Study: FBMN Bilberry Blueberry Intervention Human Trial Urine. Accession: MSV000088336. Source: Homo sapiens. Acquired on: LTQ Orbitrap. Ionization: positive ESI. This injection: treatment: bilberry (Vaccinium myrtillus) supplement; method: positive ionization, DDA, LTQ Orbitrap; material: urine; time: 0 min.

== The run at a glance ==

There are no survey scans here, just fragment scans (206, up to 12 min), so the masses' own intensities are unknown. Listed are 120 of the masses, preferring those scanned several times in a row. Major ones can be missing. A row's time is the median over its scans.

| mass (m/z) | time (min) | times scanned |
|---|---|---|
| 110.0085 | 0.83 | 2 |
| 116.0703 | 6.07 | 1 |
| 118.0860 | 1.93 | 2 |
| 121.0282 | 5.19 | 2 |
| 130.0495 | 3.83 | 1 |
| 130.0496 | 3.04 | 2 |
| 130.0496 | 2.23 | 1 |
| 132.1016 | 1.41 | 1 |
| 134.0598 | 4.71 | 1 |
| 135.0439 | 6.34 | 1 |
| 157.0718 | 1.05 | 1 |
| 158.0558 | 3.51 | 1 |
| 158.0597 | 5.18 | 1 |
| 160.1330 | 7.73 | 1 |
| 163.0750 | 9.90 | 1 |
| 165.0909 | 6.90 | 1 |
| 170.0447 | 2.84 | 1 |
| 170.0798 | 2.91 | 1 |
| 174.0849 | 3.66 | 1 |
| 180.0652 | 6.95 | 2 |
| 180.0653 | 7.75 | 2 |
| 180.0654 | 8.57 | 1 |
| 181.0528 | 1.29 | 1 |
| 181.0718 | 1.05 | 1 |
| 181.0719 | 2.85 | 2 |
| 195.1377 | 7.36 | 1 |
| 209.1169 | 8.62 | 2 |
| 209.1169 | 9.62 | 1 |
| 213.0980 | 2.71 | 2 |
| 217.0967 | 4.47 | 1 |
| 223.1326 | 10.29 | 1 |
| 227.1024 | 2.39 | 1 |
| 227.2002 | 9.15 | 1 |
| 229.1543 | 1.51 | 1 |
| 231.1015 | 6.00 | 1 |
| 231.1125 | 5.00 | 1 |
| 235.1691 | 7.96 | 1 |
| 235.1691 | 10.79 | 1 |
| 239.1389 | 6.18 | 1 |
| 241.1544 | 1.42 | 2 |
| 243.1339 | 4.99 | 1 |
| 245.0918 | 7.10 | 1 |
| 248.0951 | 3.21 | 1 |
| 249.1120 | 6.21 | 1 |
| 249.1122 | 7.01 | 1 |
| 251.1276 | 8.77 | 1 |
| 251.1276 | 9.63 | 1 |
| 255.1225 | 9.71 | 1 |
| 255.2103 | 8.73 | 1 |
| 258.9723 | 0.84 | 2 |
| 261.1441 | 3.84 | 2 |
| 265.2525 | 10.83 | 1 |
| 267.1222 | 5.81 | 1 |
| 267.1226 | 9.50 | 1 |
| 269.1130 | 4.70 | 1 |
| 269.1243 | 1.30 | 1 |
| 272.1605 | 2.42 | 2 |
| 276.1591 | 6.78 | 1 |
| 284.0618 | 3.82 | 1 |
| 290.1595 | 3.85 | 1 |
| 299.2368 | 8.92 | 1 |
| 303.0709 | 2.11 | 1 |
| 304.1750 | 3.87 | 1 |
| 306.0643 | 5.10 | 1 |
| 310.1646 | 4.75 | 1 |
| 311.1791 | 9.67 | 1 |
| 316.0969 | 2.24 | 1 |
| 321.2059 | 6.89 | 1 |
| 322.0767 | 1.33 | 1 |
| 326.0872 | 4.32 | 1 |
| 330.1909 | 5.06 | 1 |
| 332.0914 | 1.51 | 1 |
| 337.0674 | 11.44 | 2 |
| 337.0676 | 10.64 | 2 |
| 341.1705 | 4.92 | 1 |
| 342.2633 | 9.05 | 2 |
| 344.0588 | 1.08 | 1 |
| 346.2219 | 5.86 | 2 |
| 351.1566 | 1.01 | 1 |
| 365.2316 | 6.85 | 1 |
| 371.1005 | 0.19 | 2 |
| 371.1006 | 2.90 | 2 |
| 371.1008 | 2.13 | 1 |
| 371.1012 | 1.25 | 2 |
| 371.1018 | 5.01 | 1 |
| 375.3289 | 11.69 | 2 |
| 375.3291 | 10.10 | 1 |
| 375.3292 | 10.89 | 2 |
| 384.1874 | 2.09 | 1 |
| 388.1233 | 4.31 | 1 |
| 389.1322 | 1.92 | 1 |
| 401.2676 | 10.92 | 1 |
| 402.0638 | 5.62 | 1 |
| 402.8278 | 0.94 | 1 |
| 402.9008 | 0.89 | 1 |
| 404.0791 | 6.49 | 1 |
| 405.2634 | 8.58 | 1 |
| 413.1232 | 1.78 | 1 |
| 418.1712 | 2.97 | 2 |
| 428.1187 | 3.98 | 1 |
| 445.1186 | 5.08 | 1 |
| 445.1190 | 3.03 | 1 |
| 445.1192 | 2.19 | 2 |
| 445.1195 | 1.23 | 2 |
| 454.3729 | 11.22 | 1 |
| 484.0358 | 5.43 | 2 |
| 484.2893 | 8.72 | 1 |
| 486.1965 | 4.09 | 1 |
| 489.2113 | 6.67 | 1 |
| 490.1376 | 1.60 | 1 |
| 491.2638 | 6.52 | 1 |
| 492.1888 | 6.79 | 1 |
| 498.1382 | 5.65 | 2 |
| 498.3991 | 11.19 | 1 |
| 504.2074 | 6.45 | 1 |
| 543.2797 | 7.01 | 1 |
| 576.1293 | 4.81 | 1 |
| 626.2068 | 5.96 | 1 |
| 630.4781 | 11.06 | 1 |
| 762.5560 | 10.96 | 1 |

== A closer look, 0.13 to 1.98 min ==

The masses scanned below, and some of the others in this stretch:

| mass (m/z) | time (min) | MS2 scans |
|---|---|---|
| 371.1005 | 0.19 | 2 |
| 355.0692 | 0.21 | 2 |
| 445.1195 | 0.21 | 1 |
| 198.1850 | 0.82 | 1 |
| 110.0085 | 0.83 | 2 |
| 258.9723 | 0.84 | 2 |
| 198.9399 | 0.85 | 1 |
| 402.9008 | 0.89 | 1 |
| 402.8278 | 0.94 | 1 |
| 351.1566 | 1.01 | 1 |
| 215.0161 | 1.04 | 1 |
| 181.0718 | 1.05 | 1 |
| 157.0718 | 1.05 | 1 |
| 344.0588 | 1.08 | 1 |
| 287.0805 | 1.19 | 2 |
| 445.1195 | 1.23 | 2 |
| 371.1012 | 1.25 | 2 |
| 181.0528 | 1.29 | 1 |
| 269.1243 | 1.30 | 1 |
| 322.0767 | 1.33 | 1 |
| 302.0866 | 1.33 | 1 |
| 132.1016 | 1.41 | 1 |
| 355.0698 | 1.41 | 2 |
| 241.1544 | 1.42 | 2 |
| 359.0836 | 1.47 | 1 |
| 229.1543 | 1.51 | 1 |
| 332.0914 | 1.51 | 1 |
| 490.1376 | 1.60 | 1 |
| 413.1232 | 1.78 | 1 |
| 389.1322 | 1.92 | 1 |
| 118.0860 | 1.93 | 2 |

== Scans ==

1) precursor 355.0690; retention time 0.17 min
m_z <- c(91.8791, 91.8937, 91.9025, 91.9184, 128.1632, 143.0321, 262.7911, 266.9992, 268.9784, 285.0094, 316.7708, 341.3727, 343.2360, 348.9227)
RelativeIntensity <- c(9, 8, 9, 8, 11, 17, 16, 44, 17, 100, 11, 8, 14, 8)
Reads as siloxane background ion. A better scan would help confirm this. Confidence 0.93.

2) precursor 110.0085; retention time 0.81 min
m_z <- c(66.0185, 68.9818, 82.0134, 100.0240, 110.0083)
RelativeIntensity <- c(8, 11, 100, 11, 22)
Likely magnesium adduct ion: MgC3H4NO2+. Confidence 0.71.

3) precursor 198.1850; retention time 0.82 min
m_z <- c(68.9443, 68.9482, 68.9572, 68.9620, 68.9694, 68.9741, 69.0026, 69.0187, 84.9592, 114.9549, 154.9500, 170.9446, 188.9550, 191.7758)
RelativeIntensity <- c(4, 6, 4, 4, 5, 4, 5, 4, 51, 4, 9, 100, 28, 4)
Tentative composition C12H24NO+. This spectrum alone may not be enough to confirm it. Much of the strong signal is not assigned to this ion.

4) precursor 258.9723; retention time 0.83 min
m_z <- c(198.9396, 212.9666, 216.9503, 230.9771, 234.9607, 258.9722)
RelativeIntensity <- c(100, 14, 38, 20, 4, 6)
Reads as inorganic or metal-containing ion. Confidence 0.80.

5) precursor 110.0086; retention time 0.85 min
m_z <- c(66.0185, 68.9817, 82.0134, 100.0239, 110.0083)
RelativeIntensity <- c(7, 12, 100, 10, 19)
Likely magnesium adduct ion: MgC3H4NO2+. Confidence 0.71.

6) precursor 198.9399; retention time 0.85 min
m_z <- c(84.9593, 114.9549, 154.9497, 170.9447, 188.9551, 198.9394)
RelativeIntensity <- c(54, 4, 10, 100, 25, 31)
Reads as inorganic or metal-containing ion. Confidence 0.80.

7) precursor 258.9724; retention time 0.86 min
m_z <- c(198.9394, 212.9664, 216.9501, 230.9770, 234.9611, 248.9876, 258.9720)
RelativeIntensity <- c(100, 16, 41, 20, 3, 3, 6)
Reads as inorganic or metal-containing ion. Confidence 0.80.

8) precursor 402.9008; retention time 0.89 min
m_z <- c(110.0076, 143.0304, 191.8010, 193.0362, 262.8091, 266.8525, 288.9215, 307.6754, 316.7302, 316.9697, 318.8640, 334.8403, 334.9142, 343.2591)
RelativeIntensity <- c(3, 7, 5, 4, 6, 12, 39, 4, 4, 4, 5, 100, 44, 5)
Reads as inorganic or metal-containing ion. Confidence 0.65.

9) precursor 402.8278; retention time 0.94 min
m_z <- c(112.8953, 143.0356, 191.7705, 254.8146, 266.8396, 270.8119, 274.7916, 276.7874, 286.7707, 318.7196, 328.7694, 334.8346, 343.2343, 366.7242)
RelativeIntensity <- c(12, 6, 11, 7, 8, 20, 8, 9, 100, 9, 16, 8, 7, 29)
Reads as inorganic or metal-containing ion. Confidence 0.65.

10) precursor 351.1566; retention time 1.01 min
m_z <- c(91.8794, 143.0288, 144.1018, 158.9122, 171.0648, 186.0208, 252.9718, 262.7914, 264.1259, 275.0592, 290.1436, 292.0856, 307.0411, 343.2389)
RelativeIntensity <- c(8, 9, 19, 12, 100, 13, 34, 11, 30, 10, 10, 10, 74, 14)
Unassigned.

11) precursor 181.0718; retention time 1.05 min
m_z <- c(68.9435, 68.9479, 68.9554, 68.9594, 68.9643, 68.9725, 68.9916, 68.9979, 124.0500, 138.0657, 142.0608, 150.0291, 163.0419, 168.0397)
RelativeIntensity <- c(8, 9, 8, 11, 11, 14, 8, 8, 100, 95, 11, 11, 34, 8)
Ion C7H9N4O2+, likely [M+H]+ of C7H8N4O2; structure open. A better scan would help confirm this. Confidence 0.93.
Fragment ions:
- 150.0291 C6H4N3O2+ loss of CH5N
- 142.0608 C5H8N3O2+ loss of C2HN
- 138.0657 C6H8N3O+ loss of HNCO
- 124.0500 C5H6N3O+ loss of C2H3NO
- 68.9979 C3HO2+

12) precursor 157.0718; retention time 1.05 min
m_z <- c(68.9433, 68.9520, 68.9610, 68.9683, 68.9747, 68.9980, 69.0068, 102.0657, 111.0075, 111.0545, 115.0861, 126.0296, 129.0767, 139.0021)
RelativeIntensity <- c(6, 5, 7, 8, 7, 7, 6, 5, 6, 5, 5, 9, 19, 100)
Tentative composition C5H9N4O2+. This spectrum alone may not be enough to confirm it. Much of the strong signal is not assigned to this ion.

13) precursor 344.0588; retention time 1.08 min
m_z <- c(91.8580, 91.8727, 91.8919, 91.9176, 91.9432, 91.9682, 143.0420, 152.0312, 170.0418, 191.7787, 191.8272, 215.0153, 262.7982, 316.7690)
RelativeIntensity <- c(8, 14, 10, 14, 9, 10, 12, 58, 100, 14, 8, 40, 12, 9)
Tentative composition C11H15NNaO10+. Confidence 0.68.
Fragment ions:
- 215.0153 C6H8NaO7+
- 170.0418 C5H9NNaO4+
- 152.0312 C5H7NNaO3+

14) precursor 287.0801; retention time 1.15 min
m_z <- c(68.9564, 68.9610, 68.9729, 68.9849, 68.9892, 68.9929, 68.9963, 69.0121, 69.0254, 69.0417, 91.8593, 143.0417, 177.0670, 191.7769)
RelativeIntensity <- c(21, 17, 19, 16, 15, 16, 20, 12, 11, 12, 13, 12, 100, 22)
Tentative composition C9H21O6P2+. A better scan would help confirm this. Much of the strong signal is not assigned to this ion.

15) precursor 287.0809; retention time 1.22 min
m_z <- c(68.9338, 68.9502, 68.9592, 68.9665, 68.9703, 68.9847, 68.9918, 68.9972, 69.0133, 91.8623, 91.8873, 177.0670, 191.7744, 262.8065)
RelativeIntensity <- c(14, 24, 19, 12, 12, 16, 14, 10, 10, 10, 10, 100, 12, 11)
Tentative composition C9H21O6P2+. A better scan would help confirm this. Much of the strong signal is not assigned to this ion.

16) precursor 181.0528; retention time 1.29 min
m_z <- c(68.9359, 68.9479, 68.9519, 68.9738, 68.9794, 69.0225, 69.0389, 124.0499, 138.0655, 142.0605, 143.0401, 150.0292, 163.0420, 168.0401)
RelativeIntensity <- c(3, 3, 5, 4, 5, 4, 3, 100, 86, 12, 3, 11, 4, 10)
No confident match or formula.

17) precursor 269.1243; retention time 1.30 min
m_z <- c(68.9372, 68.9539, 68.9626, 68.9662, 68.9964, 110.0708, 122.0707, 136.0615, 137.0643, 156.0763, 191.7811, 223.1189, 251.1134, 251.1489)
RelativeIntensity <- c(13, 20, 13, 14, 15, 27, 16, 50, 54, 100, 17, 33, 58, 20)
Ion C11H17N4O4+, likely [M+H]+ of C11H16N4O4; structure open. Confidence 0.90.
Candidates for C11H16N4O4 [M+H]+, with the chance of each:
- N-Acetyl-L-carnosine, CC(=O)NCCC(=O)NC(Cc1cnc[nH]1)C(=O)O (0.12)
- Hydroxyprolyl-Histidine, O=C(O)C(Cc1cnc[nH]1)NC(=O)C1CC(O)CN1 (0.09)
- something else (0.79)
Fragment ions:
- 251.1134 C11H15N4O3+ loss of H2O
- 223.1189 C10H15N4O2+ loss of CH2O2
- 156.0763 C6H10N3O2+
- 122.0707 C6H8N3+
- 110.0708 C5H8N3+
- 68.9964 C3HO2+

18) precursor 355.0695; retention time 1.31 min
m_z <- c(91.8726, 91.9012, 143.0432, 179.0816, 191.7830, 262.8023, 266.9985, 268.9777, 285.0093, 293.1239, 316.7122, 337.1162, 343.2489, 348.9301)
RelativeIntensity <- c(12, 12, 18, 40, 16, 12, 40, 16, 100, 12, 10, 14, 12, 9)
Reads as siloxane background ion. A better scan would help confirm this. Confidence 0.93.

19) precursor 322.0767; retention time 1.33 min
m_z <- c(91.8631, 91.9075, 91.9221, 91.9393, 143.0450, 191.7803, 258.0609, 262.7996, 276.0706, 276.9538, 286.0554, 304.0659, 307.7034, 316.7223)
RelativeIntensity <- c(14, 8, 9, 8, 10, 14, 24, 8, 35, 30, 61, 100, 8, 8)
Tentative composition C11H16NO10+. Confidence 0.73.
Fragment ions:
- 304.0659 C11H14NO9+ loss of H2O
- 286.0554 C11H12NO8+ loss of 2 H2O
- 276.0706 C10H14NO8+ loss of CH2O2
- 258.0609 C10H12NO7+ loss of CH2O2 + H2O

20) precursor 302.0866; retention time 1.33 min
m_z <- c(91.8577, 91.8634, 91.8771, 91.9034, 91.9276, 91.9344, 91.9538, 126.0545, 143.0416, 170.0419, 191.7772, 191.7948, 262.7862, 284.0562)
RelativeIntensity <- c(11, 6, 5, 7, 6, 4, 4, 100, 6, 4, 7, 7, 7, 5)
Tentative composition C12H16NO8+. Confidence 0.67.
Fragment ions:
- 126.0545 C6H8NO2+

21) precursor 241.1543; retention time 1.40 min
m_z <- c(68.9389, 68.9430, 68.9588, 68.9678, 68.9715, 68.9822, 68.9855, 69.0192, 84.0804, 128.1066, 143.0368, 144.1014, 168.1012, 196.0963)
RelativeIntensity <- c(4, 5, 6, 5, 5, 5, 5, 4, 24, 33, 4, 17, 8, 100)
Ion C12H21N2O3+, likely [M+H]+ of C12H20N2O3; structure open. Confidence 0.71.
Candidates for C12H20N2O3 [M+H]+, with the chance of each:
- O=C(NC1(C(=O)O)CCCC1)C1CCCCN1 (0.10)
- something else (0.90)
Fragment ions:
- 196.0963 C10H14NO3+ loss of C2H7N
- 168.1012 C9H14NO2+ loss of C3H7NO
- 144.1014 C7H14NO2+ loss of C5H7NO
- 128.1066 C7H14NO+
- 84.0804 C5H10N+

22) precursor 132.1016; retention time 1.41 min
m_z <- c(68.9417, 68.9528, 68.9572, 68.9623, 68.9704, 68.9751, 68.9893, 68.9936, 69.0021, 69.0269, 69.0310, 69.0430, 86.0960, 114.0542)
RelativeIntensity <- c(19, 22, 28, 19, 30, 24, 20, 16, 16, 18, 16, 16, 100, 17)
Ion formula C6H14NO2+; adduct and structure open. Much of the strong signal is not assigned to this ion.

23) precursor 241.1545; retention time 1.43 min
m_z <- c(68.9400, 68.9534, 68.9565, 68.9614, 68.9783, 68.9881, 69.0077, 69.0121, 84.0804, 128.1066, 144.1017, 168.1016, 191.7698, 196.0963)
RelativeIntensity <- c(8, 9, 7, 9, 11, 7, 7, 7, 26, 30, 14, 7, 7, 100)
Ion C12H21N2O3+, likely [M+H]+ of C12H20N2O3; structure open. Confidence 0.71.
Candidates for C12H20N2O3 [M+H]+, with the chance of each:
- O=C(NC1(C(=O)O)CCCC1)C1CCCCN1 (0.10)
- something else (0.90)
Fragment ions:
- 196.0963 C10H14NO3+ loss of C2H7N
- 168.1016 C9H14NO2+ loss of C3H7NO
- 144.1017 C7H14NO2+ loss of C5H7NO
- 128.1066 C7H14NO+
- 84.0804 C5H10N+
- 69.0077 C2HN2O+

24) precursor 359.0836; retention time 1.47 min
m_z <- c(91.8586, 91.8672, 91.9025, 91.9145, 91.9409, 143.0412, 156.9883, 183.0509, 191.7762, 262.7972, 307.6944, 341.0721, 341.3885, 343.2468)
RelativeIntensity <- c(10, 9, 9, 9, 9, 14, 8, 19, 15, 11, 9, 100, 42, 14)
Mass differences fit H2O to 341.0721, C6H8O6 to 183.0509.

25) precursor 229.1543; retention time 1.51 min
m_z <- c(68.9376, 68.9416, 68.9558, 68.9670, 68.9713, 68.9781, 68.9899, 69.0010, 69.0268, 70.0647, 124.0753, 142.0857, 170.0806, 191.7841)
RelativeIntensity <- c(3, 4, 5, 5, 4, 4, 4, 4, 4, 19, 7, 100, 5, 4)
Ion C11H21N2O3+, likely [M+H]+ of C11H20N2O3; structure open. A better scan would help confirm this. Confidence 0.84.
Fragment ions:
- 170.0806 C8H12NO3+ loss of C3H9N
- 142.0857 C7H12NO2+ loss of C4H9NO
- 124.0753 C7H10NO+
- 70.0647 C4H8N+

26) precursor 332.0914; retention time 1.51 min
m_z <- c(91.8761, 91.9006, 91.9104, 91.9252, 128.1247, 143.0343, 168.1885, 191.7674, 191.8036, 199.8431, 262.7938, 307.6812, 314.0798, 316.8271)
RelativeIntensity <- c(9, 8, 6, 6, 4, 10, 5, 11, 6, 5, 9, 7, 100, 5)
Mass differences fit H2O to 314.0798. Candidate ion formulas, none certain: C20H14NO4+ 0.44.

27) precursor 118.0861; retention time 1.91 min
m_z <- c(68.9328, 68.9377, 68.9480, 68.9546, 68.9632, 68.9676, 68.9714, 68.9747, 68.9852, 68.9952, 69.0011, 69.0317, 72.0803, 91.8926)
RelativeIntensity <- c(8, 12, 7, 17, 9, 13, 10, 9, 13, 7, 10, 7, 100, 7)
Ion formula C5H12NO2+; adduct and structure open. Confidence 1.00. Class: Carboxylic acids and derivatives.
Fragment ions:
- 72.0803 C4H10N+ loss of CH2O2

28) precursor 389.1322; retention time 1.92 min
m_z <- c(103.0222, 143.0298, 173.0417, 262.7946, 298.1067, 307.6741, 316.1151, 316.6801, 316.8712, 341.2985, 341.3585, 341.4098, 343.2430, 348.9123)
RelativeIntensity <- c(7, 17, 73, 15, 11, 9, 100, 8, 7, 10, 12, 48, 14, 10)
Tentatively Tryptophan 2-C-mannoside, NC(Cc1c(C2OC(CO)C(O)C(O)C2O)[nH]c2ccccc12)C(=O)O (C17H22N2O7, [M+Na]+). Another ion of the same compound would help confirm this. Confidence 0.63.
Fragment ions:
- 316.1151 C15H19NNaO5+ loss of C2H3NO2
- 298.1067 C17H16NO4+
- 173.0417 C5H10NaO5+

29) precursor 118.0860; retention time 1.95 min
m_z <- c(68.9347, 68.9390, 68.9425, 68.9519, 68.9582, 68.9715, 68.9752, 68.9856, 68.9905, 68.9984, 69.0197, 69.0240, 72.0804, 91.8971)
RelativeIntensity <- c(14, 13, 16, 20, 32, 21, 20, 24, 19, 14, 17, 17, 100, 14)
Ion formula C5H12NO2+; adduct and structure open. Much of the strong signal is not assigned to this ion.

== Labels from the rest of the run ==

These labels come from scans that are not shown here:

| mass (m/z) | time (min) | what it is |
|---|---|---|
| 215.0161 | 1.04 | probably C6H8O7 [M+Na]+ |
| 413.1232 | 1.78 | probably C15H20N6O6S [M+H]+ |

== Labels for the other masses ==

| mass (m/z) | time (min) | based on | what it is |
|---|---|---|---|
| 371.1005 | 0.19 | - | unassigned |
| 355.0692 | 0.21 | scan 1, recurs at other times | probably a siloxane background ion (perhaps background, or a peak's tail) |
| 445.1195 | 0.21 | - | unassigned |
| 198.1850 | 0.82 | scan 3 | tentatively C12H24NO+ (the spectrum may be mixed) |
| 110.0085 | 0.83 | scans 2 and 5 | probably a magnesium adduct ion |
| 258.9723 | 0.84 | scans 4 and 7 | probably an inorganic or metal-containing ion |
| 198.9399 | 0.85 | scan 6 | probably an inorganic or metal-containing ion |
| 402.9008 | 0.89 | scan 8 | probably an inorganic or metal-containing ion |
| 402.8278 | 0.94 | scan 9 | probably an inorganic or metal-containing ion |
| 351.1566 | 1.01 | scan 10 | unassigned |
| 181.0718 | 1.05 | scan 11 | probably C7H8N4O2 [M+H]+ |
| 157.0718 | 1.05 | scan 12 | tentatively C5H9N4O2+ (the spectrum may be mixed) |
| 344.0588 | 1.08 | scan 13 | tentatively C11H15NNaO10+ |
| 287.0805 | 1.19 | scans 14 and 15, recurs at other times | tentatively C9H21O6P2+ (the spectrum may be mixed) (perhaps background, or a peak's tail) |
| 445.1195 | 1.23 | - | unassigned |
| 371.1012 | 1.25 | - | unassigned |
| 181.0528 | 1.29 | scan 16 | unassigned |
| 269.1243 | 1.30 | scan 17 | probably C11H16N4O4 [M+H]+ |
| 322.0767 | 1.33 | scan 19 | tentatively C11H16NO10+ |
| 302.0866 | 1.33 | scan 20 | tentatively C12H16NO8+ |
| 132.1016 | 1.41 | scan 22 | probably C6H14NO2+ (the spectrum may be mixed) |
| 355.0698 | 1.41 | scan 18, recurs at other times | probably a siloxane background ion (perhaps background, or a peak's tail) |
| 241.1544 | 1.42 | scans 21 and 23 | probably C12H20N2O3 [M+H]+ |
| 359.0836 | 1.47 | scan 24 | unassigned |
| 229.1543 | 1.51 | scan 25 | probably C11H20N2O3 [M+H]+ |
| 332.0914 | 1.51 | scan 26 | unassigned |
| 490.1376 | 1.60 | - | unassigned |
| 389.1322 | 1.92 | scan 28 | tentatively Tryptophan 2-C-mannoside, C17H22N2O7 [M+Na]+ |
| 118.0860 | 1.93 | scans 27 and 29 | C5H12NO2+ |